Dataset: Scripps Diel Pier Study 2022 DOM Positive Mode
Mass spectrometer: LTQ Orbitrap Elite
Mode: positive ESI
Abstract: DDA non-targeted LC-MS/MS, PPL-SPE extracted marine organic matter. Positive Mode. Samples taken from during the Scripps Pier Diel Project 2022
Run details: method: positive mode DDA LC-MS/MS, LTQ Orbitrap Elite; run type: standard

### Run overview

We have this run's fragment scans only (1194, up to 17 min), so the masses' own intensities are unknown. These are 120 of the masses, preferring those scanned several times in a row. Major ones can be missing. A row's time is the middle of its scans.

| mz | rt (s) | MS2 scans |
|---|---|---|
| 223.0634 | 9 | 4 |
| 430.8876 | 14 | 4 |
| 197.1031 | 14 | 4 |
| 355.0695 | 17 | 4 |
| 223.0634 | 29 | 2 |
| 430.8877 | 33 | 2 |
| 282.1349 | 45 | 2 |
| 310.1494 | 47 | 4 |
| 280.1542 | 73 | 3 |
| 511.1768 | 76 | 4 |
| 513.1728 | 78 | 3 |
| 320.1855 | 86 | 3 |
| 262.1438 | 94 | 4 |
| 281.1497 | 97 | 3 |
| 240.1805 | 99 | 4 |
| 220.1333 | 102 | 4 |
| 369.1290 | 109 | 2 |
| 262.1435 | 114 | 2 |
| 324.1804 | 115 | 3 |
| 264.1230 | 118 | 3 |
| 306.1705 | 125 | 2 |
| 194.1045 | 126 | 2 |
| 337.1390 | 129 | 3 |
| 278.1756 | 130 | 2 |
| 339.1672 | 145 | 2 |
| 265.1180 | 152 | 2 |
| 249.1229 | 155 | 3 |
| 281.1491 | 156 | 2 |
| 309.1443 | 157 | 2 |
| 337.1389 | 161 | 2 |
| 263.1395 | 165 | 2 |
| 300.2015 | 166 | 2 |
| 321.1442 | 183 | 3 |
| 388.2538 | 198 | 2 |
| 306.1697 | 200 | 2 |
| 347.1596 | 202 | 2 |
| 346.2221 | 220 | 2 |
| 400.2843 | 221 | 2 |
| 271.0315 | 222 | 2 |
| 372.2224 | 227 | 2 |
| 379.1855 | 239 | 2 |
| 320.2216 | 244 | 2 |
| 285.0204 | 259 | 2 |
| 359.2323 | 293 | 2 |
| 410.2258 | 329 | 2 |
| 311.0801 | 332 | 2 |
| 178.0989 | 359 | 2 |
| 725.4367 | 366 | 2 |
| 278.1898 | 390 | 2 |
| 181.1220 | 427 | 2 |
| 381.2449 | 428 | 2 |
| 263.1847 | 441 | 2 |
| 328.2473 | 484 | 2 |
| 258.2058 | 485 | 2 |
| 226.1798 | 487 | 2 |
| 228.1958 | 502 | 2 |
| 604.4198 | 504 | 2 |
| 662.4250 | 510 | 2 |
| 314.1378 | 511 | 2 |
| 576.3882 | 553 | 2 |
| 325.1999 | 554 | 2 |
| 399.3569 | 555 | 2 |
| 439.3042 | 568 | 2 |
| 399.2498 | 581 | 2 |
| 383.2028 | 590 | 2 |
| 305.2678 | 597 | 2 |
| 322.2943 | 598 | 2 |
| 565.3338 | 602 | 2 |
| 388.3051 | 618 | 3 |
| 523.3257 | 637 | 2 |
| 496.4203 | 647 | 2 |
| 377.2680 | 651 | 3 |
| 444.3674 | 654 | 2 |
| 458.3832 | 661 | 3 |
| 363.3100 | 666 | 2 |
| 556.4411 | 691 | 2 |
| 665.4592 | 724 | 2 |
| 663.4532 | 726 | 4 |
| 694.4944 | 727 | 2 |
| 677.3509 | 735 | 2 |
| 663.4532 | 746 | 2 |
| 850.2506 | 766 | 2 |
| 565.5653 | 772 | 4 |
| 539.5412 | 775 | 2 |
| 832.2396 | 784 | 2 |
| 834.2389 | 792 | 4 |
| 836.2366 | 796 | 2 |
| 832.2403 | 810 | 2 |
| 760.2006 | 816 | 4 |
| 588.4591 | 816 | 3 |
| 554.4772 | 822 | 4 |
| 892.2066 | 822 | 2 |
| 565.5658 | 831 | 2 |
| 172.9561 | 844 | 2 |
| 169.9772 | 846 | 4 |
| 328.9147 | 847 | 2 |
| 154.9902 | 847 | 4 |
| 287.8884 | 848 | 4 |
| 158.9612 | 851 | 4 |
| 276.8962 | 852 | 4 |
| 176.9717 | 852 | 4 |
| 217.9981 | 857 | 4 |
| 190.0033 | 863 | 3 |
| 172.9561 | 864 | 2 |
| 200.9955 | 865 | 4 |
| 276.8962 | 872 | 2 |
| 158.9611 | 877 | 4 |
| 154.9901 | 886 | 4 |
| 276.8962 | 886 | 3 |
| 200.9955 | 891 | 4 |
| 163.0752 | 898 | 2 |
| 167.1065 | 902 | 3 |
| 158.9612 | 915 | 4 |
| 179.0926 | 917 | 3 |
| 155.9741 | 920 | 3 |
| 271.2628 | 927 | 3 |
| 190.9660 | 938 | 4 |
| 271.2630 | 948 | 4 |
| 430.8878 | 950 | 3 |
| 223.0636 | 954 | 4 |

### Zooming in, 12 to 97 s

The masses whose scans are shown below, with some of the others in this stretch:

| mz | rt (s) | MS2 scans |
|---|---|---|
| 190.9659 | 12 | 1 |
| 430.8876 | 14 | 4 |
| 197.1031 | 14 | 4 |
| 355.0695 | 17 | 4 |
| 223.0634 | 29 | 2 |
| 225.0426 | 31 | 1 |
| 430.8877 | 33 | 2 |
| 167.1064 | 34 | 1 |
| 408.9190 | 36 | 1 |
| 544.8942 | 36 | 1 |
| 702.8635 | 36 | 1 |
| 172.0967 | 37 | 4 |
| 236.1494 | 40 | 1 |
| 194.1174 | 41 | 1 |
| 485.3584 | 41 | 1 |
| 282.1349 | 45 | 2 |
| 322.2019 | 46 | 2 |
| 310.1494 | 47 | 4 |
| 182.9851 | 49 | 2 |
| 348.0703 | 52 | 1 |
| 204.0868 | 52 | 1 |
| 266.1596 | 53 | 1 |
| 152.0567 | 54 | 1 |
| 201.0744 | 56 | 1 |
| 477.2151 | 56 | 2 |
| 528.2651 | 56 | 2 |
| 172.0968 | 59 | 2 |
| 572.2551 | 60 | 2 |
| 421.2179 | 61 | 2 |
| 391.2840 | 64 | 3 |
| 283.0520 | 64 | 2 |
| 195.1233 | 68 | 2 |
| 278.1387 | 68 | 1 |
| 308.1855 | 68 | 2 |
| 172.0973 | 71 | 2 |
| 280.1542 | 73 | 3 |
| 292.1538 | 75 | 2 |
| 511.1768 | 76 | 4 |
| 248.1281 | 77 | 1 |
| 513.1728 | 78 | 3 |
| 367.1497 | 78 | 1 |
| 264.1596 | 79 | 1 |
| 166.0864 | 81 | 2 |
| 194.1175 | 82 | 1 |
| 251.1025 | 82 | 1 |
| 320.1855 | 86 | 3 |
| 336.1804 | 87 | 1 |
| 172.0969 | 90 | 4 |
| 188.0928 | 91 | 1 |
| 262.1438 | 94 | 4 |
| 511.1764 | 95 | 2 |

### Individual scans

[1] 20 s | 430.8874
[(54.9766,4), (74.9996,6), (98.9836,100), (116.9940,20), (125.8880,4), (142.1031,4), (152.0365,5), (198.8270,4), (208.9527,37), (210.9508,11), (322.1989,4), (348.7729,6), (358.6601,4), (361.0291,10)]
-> Reads as inorganic or metal-containing ion. Estimated probability 0.80.

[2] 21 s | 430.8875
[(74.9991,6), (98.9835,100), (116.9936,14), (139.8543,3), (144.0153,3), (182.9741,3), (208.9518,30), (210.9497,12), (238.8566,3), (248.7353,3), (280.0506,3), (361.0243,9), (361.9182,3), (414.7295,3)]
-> Reads as inorganic or metal-containing ion. Estimated probability 0.80.

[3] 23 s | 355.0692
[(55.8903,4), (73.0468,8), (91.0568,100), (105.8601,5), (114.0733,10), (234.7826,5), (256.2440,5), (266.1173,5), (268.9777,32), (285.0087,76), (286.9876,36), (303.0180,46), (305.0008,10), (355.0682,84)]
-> Reads as inorganic or metal-containing ion. A better scan would help confirm this. Estimated probability 0.78.

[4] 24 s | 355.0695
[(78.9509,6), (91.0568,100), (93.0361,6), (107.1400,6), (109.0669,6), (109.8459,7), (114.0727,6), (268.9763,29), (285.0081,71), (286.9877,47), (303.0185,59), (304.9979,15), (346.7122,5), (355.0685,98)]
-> Reads as inorganic or metal-containing ion. A better scan would help confirm this. Estimated probability 0.78.

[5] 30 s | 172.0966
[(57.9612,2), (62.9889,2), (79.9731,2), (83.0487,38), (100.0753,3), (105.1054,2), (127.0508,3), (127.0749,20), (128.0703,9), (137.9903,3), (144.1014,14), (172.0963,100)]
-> C8H14NO3+; most likely C8H13NO3 as [M+H]+. No structure assigned. Estimated probability 0.84.
Possible structures for C8H13NO3 [M+H]+ (probability):
  1,4-dioxa-8-azaspiro[4.5]decane-8-carbaldehyde, O=CN1CCC2(CC1)OCCO2: 36%
  1,4-dioxa-9-azaspiro[4.5]decane-9-carbaldehyde, O=CN1CCCC2(C1)OCCO2: 7%
  none of these: 57%
Fragment ions:
  m/z 172.0963 C8H14NO3+ precursor
  m/z 144.1014 C7H14NO2+ (CO lost)
  m/z 128.0703 C6H10NO2+ (C2H4O lost)
  m/z 127.0749 C7H11O2+ (CH3NO lost)
  m/z 100.0753 C5H10NO+ (C3H4O2 lost)
  m/z 83.0487 C5H7O+ (C3H7NO2 lost)

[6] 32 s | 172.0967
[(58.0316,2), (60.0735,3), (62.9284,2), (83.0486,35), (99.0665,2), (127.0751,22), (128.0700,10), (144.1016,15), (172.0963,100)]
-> C8H14NO3+; most likely C8H13NO3 as [M+H]+. No structure assigned. Estimated probability 0.84.
Possible structures for C8H13NO3 [M+H]+ (probability):
  1,4-dioxa-8-azaspiro[4.5]decane-8-carbaldehyde, O=CN1CCC2(CC1)OCCO2: 36%
  1,4-dioxa-9-azaspiro[4.5]decane-9-carbaldehyde, O=CN1CCCC2(C1)OCCO2: 7%
  none of these: 57%
Fragment ions:
  m/z 172.0963 C8H14NO3+ precursor
  m/z 144.1016 C7H14NO2+ (CO lost)
  m/z 128.0700 C6H10NO2+ (C2H4O lost)
  m/z 127.0751 C7H11O2+ (CH3NO lost)
  m/z 83.0486 C5H7O+ (C3H7NO2 lost)

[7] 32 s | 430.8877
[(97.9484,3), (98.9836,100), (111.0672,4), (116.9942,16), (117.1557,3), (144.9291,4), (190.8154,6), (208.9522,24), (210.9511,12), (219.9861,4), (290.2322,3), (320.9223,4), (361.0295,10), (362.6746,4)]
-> Reads as inorganic or metal-containing ion. Estimated probability 0.80.

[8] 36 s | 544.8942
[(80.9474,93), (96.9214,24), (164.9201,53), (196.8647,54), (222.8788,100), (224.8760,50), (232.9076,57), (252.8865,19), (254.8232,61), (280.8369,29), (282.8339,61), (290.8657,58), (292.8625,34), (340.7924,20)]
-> Reads as inorganic or metal-containing ion. Estimated probability 0.65.

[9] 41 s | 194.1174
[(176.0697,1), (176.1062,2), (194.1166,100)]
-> Tentative composition C11H16NO2+. Another ion of the same compound would help confirm this. Estimated probability 0.76.
Fragment ions:
  m/z 194.1166 C11H16NO2+ precursor
  m/z 176.1062 C11H14NO+ (H2O lost)

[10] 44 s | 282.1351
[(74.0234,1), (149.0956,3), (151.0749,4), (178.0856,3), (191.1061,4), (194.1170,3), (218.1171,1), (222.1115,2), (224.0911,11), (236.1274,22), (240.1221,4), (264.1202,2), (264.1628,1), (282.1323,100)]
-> Small ions: 151.0749 C9H11O2+, 149.0956 C10H13O+, 74.0234 C2H4NO2+.

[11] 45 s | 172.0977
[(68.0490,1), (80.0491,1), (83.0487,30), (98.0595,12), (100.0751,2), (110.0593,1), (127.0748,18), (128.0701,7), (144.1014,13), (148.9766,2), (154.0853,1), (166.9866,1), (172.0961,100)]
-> Precursor loses CO to 144.1014. Small ions: 144.1014 C7H14NO2+, 128.0701 C6H10NO2+, 127.0748 C7H11O2+, 100.0751 C5H10NO+, 98.0595 C5H8NO+, 83.0487 C5H7O+.

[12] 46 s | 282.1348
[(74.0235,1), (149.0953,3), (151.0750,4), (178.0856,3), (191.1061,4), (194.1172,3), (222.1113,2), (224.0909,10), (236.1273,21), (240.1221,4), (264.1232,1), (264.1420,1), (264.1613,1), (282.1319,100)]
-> C14H20NO5+; most likely C14H19NO5 as [M+H]+. No structure assigned. Estimated probability 0.95. Class: Carboxylic acids and derivatives.
Fragment ions:
  m/z 282.1319 C14H20NO5+ precursor
  m/z 240.1221 C12H18NO4+ (C2H2O lost)
  m/z 236.1273 C13H18NO3+ (CH2O2 lost)
  m/z 224.0909 C11H14NO4+ (C3H6O lost)
  m/z 222.1113 C12H16NO3+ (C2H4O2 lost)
  m/z 194.1172 C11H16NO2+ (C3H4O3 lost)
  m/z 191.1061 C12H15O2+ (C2H5NO3 lost)
  m/z 178.0856 C10H12NO2+ (C4H8O3 lost)
  m/z 151.0750 C9H11O2+ (C5H9NO3 lost)
  m/z 149.0953 C10H13O+ (C4H7NO4 lost)
  m/z 74.0235 C2H4NO2+

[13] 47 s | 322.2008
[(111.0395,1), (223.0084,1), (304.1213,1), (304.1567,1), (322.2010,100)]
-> Tentative composition C18H28NO4+.

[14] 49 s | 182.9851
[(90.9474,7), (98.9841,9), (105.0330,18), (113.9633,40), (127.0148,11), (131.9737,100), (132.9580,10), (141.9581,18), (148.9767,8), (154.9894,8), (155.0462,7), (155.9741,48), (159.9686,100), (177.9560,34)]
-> Reads as inorganic or metal-containing ion. Estimated probability 0.80.

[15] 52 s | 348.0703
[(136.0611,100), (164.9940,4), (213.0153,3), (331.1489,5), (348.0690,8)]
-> [M+H]+ of C10H14N5O7P, probably adenosine 5'-monophosphate, Nc1ncnc2c1ncn2C1OC(COP(=O)(O)O)C(O)C1O. Estimated probability 0.78. Class: Purine nucleotides.
Possible structures for C10H14N5O7P [M+H]+ (probability):
  adenosine 5'-monophosphate, Nc1ncnc2c1ncn2C1OC(COP(=O)(O)O)C(O)C1O: 78%
  2'-Adenylic acid, Nc1ncnc2c1ncn2C1OC(CO)C(O)C1OP(=O)(O)O: 5%
  3'-AMP, Nc1ncnc2c1ncn2C1OC(CO)C(OP(=O)(O)O)C1O: 4%
  7-(5-O-phosphono-ribofuranosyl)-7H-purin-2-amine, N=c1nc2ncn(C3OC(COP(=O)(O)O)C(O)C3O)c2c[nH]1: 3%
  none of these: 10%
Fragment ions:
  m/z 348.0690 C10H15N5O7P+ precursor
  m/z 136.0611 C5H6N5+ protonated adenine

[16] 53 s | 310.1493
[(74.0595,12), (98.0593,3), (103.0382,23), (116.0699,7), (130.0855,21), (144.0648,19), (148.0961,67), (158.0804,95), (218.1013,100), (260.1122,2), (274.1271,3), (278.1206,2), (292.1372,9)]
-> Ion formula C12H24NO8+; adduct and structure open. Estimated probability 0.97.
Fragment ions:
  m/z 292.1372 C12H22NO7+ (H2O lost)
  m/z 218.1013 C9H16NO5+ (C3H8O3 lost)
  m/z 158.0804 C7H12NO3+ (C5H12O5 lost)
  m/z 148.0961 C6H14NO3+ (C6H10O5 lost)
  m/z 144.0648 C6H10NO3+ (C6H14O5 lost)
  m/z 130.0855 C6H12NO2+ (C6H12O6 lost)
  m/z 116.0699 C5H10NO2+ (C7H14O6 lost)
  m/z 103.0382 C4H7O3+
  m/z 74.0595 C3H8NO+

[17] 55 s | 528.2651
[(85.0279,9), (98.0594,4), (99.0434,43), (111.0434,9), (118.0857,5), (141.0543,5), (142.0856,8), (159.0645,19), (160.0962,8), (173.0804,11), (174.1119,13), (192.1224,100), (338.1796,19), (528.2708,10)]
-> C22H42NO13+; most likely C22H41NO13 as [M+H]+. No structure assigned. Estimated probability 0.94. Class: Organooxygen compounds.
Fragment ions:
  m/z 338.1796 C14H28NO8+ (C8H14O5 lost)
  m/z 192.1224 C8H18NO4+
  m/z 174.1119 C8H16NO3+
  m/z 173.0804 C8H13O4+
  m/z 160.0962 C7H14NO3+
  m/z 159.0645 C7H11O4+
  m/z 142.0856 C7H12NO2+
  m/z 141.0543 C7H9O3+
  m/z 118.0857 C5H12NO2+
  m/z 111.0434 C6H7O2+
  m/z 99.0434 C5H7O2+
  m/z 98.0594 C5H8NO+
  m/z 85.0279 C4H5O2+

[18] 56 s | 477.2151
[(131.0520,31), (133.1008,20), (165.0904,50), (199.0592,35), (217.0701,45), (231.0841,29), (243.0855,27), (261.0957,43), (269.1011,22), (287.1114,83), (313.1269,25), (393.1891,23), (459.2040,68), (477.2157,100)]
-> Candidate ion formulas, none certain: C22H37O9S+, score 0.29. Precursor loses H2O to 459.2040. Small ions: 133.1008 C10H13+.

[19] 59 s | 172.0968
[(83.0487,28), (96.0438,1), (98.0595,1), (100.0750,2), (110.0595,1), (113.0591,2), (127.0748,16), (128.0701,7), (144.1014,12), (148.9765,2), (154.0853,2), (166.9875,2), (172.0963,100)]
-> Tentative composition C8H14NO3+. Estimated probability 0.85.
Fragment ions:
  m/z 172.0963 C8H14NO3+ precursor
  m/z 154.0853 C8H12NO2+ (H2O lost)
  m/z 144.1014 C7H14NO2+ (CO lost)
  m/z 128.0701 C6H10NO2+ (C2H4O lost)
  m/z 127.0748 C7H11O2+ (CH3NO lost)
  m/z 113.0591 C6H9O2+ (C2H5NO lost)
  m/z 100.0750 C5H10NO+ (C3H4O2 lost)
  m/z 98.0595 C5H8NO+ (C3H6O2 lost)
  m/z 96.0438 C5H6NO+ (C3H8O2 lost)
  m/z 83.0487 C5H7O+ (C3H7NO2 lost)

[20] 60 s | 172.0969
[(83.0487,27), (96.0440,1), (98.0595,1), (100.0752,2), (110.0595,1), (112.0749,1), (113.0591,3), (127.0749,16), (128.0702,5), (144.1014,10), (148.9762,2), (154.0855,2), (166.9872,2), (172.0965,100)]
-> Tentative composition C8H14NO3+. Estimated probability 0.85.
Fragment ions:
  m/z 172.0965 C8H14NO3+ precursor
  m/z 154.0855 C8H12NO2+ (H2O lost)
  m/z 144.1014 C7H14NO2+ (CO lost)
  m/z 128.0702 C6H10NO2+ (C2H4O lost)
  m/z 127.0749 C7H11O2+ (CH3NO lost)
  m/z 113.0591 C6H9O2+ (C2H5NO lost)
  m/z 100.0752 C5H10NO+ (C3H4O2 lost)
  m/z 98.0595 C5H8NO+ (C3H6O2 lost)
  m/z 83.0487 C5H7O+ (C3H7NO2 lost)

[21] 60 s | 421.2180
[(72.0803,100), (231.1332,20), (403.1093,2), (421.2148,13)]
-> Candidate ion formulas, none certain: C18H33N2O9+, score 0.37; C19H37N2O4S2+, score 0.12. Small ions: 72.0803 C4H10N+.

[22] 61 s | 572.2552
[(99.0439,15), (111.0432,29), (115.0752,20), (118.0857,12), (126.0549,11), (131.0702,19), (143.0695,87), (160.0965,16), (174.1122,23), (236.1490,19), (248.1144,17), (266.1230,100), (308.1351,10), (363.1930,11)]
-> Tentative composition C23H42NO15+. Estimated probability 0.67.
Fragment ions:
  m/z 266.1230 C10H20NO7+
  m/z 236.1490 C10H22NO5+
  m/z 174.1122 C8H16NO3+
  m/z 160.0965 C7H14NO3+
  m/z 143.0695 C7H11O3+
  m/z 131.0702 C6H11O3+
  m/z 126.0549 C6H8NO2+
  m/z 118.0857 C5H12NO2+
  m/z 115.0752 C6H11O2+
  m/z 111.0432 C6H7O2+
  m/z 99.0439 C5H7O2+

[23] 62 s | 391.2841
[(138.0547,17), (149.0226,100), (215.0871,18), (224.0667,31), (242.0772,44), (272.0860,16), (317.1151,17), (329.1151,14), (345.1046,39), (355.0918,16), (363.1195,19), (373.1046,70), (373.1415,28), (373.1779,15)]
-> Tentative composition C24H39O4+.

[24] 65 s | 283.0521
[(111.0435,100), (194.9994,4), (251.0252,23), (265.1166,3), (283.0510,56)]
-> Candidate ion formulas, none certain: C17H12ClO2+, score 0.15. Precursor loses CH4O to 251.0252.

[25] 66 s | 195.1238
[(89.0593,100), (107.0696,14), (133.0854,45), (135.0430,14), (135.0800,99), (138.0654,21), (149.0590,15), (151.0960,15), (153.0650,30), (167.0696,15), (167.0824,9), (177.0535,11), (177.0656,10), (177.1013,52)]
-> Small ions: 151.0960 C6H15O4+, 138.0654 C6H8N3O+, 135.0800 C9H11O+, 133.0854 C6H13O3+, 107.0696 C4H11O3+, 89.0593 C4H9O2+.

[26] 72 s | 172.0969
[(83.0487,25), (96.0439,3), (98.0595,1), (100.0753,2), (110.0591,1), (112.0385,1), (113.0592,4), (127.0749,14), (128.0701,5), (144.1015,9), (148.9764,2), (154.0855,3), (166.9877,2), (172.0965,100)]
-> Tentative composition C8H14NO3+. Estimated probability 0.85.
Fragment ions:
  m/z 172.0965 C8H14NO3+ precursor
  m/z 154.0855 C8H12NO2+ (H2O lost)
  m/z 144.1015 C7H14NO2+ (CO lost)
  m/z 128.0701 C6H10NO2+ (C2H4O lost)
  m/z 127.0749 C7H11O2+ (CH3NO lost)
  m/z 113.0592 C6H9O2+ (C2H5NO lost)
  m/z 112.0385 C5H6NO2+ (C3H8O lost)
  m/z 110.0591 C6H8NO+ (C2H6O2 lost)
  m/z 100.0753 C5H10NO+ (C3H4O2 lost)
  m/z 96.0439 C5H6NO+ (C3H8O2 lost)
  m/z 83.0487 C5H7O+ (C3H7NO2 lost)

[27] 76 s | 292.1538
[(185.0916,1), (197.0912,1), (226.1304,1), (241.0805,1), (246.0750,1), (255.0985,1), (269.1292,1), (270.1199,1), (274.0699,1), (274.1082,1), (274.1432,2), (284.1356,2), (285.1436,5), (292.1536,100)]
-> Ion formula C16H22NO4+; adduct and structure open. A better scan would help confirm this.

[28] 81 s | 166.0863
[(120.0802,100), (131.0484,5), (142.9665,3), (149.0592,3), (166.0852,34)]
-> C9H11NO2, seen as [M+H]+; assigned to Phenylalanine, NC(Cc1ccccc1)C(=O)O. Estimated probability 0.93.
Possible structures for C9H11NO2 [M+H]+ (probability):
  Phenylalanine, NC(Cc1ccccc1)C(=O)O: 93%
  none of these: 7%
Fragment ions:
  m/z 166.0852 C9H12NO2+ precursor
  m/z 131.0484 C9H7O+ (H2O + NH3 lost)
  m/z 120.0802 C8H10N+ phenylalanine immonium

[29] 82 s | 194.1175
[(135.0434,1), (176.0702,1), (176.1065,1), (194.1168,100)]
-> C11H16NO2+; most likely C11H15NO2 as [M+H]+. No structure assigned. Estimated probability 0.92.
Fragment ions:
  m/z 194.1168 C11H16NO2+ precursor
  m/z 176.1065 C11H14NO+ (H2O lost)
  m/z 135.0434 C8H7O2+ (C3H9N lost)

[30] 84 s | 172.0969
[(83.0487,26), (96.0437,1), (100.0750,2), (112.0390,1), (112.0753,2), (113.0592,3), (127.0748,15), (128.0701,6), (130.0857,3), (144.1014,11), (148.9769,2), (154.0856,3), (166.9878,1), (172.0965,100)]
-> Tentative composition C8H14NO3+. Estimated probability 0.85.
Fragment ions:
  m/z 172.0965 C8H14NO3+ precursor
  m/z 154.0856 C8H12NO2+ (H2O lost)
  m/z 144.1014 C7H14NO2+ (CO lost)
  m/z 130.0857 C6H12NO2+ (C2H2O lost)
  m/z 128.0701 C6H10NO2+ (C2H4O lost)
  m/z 127.0748 C7H11O2+ (CH3NO lost)
  m/z 113.0592 C6H9O2+ (C2H5NO lost)
  m/z 112.0753 C6H10NO+ (C2H4O2 lost)
  m/z 112.0390 C5H6NO2+ (C3H8O lost)
  m/z 100.0750 C5H10NO+ (C3H4O2 lost)
  m/z 96.0437 C5H6NO+ (C3H8O2 lost)
  m/z 83.0487 C5H7O+ (C3H7NO2 lost)

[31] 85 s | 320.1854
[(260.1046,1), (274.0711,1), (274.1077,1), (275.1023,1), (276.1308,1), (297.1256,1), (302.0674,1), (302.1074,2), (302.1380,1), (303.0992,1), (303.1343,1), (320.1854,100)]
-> Tentative composition C18H26NO4+. This spectrum alone may not be enough to confirm it.

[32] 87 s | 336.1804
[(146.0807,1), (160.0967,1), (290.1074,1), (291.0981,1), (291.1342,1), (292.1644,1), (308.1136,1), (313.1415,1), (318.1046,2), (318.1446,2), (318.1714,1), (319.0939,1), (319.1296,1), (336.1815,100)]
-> Small ions: 160.0967 C7H14NO3+, 146.0807 C6H12NO3+.

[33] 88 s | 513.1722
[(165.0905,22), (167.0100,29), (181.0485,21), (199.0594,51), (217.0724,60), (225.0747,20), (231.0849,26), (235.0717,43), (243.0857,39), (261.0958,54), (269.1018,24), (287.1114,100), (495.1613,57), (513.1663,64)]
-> Precursor loses H2O to 495.1613. Small ions: 165.0905 C10H13O2+.

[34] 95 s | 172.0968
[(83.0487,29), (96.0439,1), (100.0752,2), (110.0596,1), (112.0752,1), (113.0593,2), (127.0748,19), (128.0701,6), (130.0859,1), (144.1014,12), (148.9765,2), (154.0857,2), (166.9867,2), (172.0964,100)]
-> C8H14NO3+; most likely C8H13NO3 as [M+H]+. No structure assigned. Estimated probability 0.84.
Possible structures for C8H13NO3 [M+H]+ (probability):
  1,4-dioxa-8-azaspiro[4.5]decane-8-carbaldehyde, O=CN1CCC2(CC1)OCCO2: 36%
  1,4-dioxa-9-azaspiro[4.5]decane-9-carbaldehyde, O=CN1CCCC2(C1)OCCO2: 7%
  none of these: 57%
Fragment ions:
  m/z 172.0964 C8H14NO3+ precursor
  m/z 154.0857 C8H12NO2+ (H2O lost)
  m/z 144.1014 C7H14NO2+ (CO lost)
  m/z 130.0859 C6H12NO2+ (C2H2O lost)
  m/z 128.0701 C6H10NO2+ (C2H4O lost)
  m/z 127.0748 C7H11O2+ (CH3NO lost)
  m/z 113.0593 C6H9O2+ (C2H5NO lost)
  m/z 100.0752 C5H10NO+ (C3H4O2 lost)
  m/z 96.0439 C5H6NO+ (C3H8O2 lost)
  m/z 83.0487 C5H7O+ (C3H7NO2 lost)

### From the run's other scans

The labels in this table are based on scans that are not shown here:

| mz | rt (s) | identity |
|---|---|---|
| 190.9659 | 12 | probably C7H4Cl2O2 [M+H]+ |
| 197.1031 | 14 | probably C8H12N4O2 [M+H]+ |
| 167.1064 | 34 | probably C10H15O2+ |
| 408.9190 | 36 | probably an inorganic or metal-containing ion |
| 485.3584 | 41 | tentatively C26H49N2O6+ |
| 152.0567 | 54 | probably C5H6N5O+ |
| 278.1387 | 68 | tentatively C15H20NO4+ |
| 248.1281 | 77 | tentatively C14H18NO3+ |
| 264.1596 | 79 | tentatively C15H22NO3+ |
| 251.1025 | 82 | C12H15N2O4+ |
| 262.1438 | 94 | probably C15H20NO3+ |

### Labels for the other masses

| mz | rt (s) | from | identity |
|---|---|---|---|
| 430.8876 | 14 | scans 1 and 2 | probably an inorganic or metal-containing ion |
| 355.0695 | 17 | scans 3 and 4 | probably an inorganic or metal-containing ion |
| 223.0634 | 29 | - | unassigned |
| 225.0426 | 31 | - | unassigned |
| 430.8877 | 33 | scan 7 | probably an inorganic or metal-containing ion |
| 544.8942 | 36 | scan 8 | probably an inorganic or metal-containing ion |
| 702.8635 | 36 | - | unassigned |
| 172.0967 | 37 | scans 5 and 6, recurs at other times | probably C8H13NO3 [M+H]+ (perhaps background, or a peak's tail) |
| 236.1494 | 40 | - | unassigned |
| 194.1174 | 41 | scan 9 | tentatively C11H16NO2+ |
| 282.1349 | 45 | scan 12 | probably C14H19NO5 [M+H]+ |
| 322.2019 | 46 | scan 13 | tentatively C18H28NO4+ |
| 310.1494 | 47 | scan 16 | C12H24NO8+ |
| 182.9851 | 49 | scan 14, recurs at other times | probably an inorganic or metal-containing ion (perhaps background, or a peak's tail) |
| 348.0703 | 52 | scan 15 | likely adenosine 5'-monophosphate, C10H14N5O7P [M+H]+ |
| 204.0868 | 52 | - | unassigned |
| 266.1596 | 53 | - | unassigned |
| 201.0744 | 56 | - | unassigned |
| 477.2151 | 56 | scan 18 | unassigned |
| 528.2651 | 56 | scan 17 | probably C22H41NO13 [M+H]+ |
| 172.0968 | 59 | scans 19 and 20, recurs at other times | tentatively C8H14NO3+ (perhaps background, or a peak's tail) |
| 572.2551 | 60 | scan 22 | tentatively C23H42NO15+ |
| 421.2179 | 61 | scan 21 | unassigned |
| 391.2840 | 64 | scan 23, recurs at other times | tentatively C24H39O4+ (perhaps background, or a peak's tail) |
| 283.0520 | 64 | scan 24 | unassigned |
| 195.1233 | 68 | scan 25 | unassigned |
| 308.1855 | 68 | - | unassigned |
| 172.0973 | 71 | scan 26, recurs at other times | tentatively C8H14NO3+ (perhaps background, or a peak's tail) |
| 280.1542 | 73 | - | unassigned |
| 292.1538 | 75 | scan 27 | probably C16H22NO4+ |
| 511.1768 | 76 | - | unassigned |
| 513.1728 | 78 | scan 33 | unassigned |
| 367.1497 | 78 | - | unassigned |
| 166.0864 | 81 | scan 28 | Phenylalanine, C9H11NO2 [M+H]+ |
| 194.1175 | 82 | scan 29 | probably C11H15NO2 [M+H]+ |
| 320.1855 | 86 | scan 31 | tentatively C18H26NO4+ |
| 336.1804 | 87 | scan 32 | unassigned |
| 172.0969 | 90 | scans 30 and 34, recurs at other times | probably C8H13NO3 [M+H]+ (perhaps background, or a peak's tail) |
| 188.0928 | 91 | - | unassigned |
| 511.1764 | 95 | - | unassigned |